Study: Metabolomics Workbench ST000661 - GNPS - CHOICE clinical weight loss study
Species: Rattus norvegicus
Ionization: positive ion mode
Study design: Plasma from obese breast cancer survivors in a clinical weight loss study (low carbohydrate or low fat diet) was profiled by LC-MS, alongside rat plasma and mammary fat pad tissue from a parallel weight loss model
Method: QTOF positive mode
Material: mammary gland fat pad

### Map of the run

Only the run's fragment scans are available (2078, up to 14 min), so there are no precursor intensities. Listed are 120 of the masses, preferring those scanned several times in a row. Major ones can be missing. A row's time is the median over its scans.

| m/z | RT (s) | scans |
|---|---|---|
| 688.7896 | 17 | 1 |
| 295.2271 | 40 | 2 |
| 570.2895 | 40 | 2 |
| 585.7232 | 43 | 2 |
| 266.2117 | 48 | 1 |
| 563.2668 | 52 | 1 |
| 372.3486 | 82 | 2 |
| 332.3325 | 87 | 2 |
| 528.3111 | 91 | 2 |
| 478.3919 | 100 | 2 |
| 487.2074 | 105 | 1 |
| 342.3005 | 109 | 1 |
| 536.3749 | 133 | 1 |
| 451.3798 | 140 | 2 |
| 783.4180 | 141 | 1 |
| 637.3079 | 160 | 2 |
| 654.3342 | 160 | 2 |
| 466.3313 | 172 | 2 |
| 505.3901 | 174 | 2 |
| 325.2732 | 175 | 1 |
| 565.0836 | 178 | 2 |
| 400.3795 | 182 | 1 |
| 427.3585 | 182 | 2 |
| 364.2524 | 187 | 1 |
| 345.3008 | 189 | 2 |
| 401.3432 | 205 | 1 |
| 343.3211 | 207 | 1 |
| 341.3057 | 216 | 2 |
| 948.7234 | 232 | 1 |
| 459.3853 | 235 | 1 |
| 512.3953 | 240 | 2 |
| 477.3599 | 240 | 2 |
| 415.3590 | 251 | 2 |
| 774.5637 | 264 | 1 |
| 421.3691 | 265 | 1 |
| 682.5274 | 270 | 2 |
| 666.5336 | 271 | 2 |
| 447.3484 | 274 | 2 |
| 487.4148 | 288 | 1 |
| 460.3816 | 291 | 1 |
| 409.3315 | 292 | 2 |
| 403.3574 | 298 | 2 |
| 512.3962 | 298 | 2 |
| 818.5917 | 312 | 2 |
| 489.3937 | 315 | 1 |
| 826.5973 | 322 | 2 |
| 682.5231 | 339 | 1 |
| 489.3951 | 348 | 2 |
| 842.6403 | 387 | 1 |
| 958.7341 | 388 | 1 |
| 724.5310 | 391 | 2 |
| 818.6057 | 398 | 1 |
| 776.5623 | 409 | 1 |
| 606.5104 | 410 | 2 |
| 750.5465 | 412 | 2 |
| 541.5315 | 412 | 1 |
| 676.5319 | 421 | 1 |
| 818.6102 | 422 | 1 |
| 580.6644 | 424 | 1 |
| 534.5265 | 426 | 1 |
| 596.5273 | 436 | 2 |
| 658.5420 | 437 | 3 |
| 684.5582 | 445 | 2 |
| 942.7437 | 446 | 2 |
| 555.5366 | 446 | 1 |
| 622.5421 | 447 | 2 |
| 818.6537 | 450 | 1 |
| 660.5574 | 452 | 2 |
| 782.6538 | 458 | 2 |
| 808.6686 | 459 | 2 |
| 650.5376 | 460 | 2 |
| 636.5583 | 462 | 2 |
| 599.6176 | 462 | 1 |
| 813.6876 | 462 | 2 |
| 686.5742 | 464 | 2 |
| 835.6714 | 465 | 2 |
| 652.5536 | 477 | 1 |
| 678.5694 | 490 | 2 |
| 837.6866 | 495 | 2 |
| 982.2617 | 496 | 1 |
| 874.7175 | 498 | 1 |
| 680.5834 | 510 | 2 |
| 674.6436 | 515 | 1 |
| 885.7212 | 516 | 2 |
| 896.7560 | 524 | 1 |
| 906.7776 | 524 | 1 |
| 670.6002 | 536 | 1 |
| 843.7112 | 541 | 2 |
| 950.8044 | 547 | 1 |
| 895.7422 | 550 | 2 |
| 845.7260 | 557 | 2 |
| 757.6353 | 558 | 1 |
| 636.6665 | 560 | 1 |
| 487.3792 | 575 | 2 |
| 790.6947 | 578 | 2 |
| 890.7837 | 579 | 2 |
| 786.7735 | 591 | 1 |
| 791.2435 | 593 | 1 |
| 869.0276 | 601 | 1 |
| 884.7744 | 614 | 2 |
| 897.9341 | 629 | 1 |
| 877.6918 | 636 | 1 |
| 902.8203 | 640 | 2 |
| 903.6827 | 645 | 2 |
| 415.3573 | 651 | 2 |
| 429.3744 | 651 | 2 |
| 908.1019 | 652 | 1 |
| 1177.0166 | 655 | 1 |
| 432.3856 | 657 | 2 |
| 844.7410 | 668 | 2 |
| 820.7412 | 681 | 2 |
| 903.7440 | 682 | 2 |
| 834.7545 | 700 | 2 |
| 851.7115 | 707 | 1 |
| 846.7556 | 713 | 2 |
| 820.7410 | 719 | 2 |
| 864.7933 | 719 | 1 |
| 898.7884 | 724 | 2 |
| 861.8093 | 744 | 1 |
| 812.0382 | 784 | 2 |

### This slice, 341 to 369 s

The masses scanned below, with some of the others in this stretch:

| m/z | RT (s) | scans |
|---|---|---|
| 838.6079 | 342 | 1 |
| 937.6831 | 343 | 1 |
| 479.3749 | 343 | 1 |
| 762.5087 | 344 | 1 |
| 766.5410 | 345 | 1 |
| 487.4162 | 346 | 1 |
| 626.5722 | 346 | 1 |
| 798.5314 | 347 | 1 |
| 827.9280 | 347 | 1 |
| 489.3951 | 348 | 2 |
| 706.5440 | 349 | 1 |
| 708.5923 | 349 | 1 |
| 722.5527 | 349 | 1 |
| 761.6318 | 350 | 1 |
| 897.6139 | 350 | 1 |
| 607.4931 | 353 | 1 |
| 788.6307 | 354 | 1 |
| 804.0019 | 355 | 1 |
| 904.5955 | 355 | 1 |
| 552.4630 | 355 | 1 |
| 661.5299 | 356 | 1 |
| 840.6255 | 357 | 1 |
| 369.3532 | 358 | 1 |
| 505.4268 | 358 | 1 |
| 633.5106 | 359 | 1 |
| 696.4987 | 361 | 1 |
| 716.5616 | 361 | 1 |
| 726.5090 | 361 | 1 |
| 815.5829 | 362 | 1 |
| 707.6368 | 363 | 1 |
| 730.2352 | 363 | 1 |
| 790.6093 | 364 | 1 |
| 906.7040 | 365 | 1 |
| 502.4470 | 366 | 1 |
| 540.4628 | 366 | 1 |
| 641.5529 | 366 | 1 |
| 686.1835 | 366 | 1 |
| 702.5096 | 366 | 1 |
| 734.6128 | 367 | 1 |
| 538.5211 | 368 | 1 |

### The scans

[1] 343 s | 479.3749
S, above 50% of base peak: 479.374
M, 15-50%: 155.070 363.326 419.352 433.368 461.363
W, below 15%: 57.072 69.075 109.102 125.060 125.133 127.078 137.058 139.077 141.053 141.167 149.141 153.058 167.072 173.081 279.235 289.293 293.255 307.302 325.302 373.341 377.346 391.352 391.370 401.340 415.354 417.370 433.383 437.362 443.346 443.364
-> Ion formula C29H51O5+; adduct and structure open.
Fragment ions: 109.102 C8H13+; 125.060 C7H9O2+; 125.133 C9H17+; 155.070 C8H11O3+; 167.072 C9H11O3+; 173.081 C8H13O4+; 307.302 C21H39O+; 363.326 C24H43O2+; 419.352 C27H47O3+; 433.368 C28H49O3+; 437.362 C27H49O4+; 461.363 C29H49O4+; 479.374 precursor

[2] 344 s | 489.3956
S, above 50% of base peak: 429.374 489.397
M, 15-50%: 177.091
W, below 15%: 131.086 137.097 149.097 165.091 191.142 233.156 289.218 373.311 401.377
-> Ion formula C31H53O4+; adduct and structure open.
Fragment ions: 131.086 C10H11+; 137.097 C9H13O+; 149.097 C10H13O+; 165.091 C10H13O2+; 177.091 C11H13O2+; 289.218 C19H29O2+; 373.311 C25H41O2+; 401.377 C28H49O+; 429.374 C29H49O2+; 489.397 precursor

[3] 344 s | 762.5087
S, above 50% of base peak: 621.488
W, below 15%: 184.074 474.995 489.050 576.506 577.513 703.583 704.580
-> Ion formula C43H73NO8P+; adduct and structure open.

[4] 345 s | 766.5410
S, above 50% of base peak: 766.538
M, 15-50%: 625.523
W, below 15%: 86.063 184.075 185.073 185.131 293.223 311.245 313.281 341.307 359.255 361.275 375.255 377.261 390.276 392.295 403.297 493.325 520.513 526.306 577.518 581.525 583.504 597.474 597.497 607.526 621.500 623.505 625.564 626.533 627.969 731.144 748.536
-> Ion formula C43H77NO8P+; adduct and structure open. Class: Glycerophospholipids.
Fragment ions: 184.075 C5H15NO4P+; 293.223 C15H34O3P+; 341.307 C21H41O3+; 361.275 C23H37O3+; 375.255 C23H35O4+; 390.276 C20H41NO4P+; 403.297 C22H44O4P+; 520.513 C34H66NO2+; 526.306 C28H47O7P+•; 577.518 C37H69O4+; 621.500 C38H70O4P+; 625.523 C41H69O4+; 626.533 C37H73NO4P+; 766.538 precursor

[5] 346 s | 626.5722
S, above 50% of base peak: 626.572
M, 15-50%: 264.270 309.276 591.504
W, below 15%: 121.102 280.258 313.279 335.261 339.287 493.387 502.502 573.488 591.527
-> Ion formula probably C38H76NO5+.

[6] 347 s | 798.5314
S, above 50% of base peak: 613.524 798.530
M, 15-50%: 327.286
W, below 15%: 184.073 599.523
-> phosphatidylserine; PS 37:4; C43H76NO10P; [M+H]+. Sum composition; the individual chains are not resolved.
Fragment ions: 613.524 C40H69O4+; 798.530 precursor

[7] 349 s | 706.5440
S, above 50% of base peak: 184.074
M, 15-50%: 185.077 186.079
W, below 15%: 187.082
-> [M+H]+ of PC 30:0, C38H76NO8P (rule-based lipid annotation). Sum composition; the individual chains are not resolved.
Fragment ions: 184.074 C5H15NO4P+

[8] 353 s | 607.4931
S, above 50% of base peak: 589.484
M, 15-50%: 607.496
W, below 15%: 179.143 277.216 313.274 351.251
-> Likely formula C37H66O6 ([M+H]+, ion C37H67O6+). Class: Glycerolipids.
Fragment ions: 179.143 C12H19O+; 277.216 C18H29O2+; 313.274 C19H37O3+; 589.484 C37H65O5+; 607.496 precursor

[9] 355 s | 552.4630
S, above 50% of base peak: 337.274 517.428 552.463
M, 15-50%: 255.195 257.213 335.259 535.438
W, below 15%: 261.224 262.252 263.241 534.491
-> DG 30:3, C33H58O5, [M+NH4]+; diacylglycerol by its class-specific fragments.
Fragment ions: 255.195 C15H27O3+; 257.213 C15H29O3+; 262.252 C18H32N+; 335.259 C21H35O3+; 337.274 C21H37O3+; 517.428 C33H57O4+; 535.438 C33H59O5+; 552.463 precursor

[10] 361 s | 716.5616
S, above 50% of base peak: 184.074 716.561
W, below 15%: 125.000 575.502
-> [M+H]+ of PC O-32:2, C40H78NO7P (rule-based lipid annotation). Sum composition; the individual chains are not resolved.
Fragment ions: 125.000 C2H6O4P+; 184.074 C5H15NO4P+; 716.561 precursor

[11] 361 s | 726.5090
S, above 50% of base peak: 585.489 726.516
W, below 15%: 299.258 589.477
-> PE 35:4, C40H72NO8P, [M+H]+; phosphatidylethanolamine by its class-specific fragments.
Fragment ions: 299.258 C18H35O3+; 585.489 C38H65O4+; 589.477 C37H66O3P+; 726.516 precursor

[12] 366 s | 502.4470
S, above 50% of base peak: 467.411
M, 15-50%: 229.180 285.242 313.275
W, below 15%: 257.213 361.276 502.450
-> Lipid: DG 26:0 (C29H56O5, [M+NH4]+).
Fragment ions: 229.180 C13H25O3+; 257.213 C15H29O3+; 285.242 C17H33O3+; 313.275 C19H37O3+; 467.411 C29H55O4+; 502.450 precursor

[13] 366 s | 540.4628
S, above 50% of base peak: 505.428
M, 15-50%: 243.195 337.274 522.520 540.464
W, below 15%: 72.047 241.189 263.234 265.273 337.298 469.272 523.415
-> Fragments are those of a diacylglycerol. Mass fits DG 11:0_18:2, C32H58O5, as [M+NH4]+.
Fragment ions: 337.274 C21H37O3+; 505.428 C32H57O4+; 540.464 precursor

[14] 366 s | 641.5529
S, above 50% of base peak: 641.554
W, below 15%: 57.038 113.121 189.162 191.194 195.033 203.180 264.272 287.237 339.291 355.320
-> Ion formula probably C42H73O4+.
Fragment ions: 203.180 C15H23+; 287.237 C20H31O+; 339.291 C21H39O3+; 355.320 C22H43O3+; 641.554 precursor

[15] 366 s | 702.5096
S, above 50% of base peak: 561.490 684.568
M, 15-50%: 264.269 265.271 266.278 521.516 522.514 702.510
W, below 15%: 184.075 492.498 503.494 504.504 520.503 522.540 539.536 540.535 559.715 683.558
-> Ion formula C38H73NO8P+; adduct and structure open.

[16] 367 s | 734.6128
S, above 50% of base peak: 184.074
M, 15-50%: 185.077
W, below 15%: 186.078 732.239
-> Lipid: PC O-33:0 (C41H84NO7P, [M+H]+).
Fragment ions: 184.074 C5H15NO4P+

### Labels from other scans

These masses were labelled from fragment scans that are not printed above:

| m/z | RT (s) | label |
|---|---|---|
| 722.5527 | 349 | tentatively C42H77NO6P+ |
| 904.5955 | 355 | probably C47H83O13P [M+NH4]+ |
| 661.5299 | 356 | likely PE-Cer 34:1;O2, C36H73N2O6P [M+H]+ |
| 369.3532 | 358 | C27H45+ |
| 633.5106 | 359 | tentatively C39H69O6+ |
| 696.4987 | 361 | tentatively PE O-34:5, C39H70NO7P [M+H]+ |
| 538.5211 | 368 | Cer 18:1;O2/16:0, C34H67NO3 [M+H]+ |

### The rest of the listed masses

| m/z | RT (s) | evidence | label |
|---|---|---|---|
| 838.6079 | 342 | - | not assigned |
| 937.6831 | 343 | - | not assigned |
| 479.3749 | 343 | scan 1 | C29H51O5+ |
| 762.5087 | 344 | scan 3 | probably C43H73NO8P+ |
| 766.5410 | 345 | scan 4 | C43H77NO8P+ |
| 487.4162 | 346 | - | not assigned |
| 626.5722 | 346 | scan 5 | tentatively C38H76NO5+ |
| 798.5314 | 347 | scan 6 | PS 37:4, C43H76NO10P [M+H]+ |
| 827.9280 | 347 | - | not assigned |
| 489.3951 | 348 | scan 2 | C31H53O4+ |
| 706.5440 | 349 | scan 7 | PC 30:0, C38H76NO8P [M+H]+ |
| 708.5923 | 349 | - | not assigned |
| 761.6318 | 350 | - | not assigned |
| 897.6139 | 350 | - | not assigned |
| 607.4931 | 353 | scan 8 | probably C37H66O6 [M+H]+ |
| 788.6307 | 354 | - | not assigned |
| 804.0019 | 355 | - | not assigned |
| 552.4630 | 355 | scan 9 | DG 30:3, C33H58O5 [M+NH4]+ |
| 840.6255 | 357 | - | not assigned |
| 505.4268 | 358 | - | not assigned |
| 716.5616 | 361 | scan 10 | PC O-32:2, C40H78NO7P [M+H]+ |
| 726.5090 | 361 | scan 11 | PE 35:4, C40H72NO8P [M+H]+ |
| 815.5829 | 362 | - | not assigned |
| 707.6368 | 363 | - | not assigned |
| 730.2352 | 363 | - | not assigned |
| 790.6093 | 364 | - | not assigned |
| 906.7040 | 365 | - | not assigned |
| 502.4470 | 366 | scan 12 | DG 26:0, C29H56O5 [M+NH4]+ |
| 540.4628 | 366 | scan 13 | DG 11:0_18:2, C32H58O5 [M+NH4]+ |
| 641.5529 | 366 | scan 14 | tentatively C42H73O4+ |
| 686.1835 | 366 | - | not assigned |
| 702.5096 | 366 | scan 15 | probably C38H73NO8P+ |
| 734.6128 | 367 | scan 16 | PC O-33:0, C41H84NO7P [M+H]+ |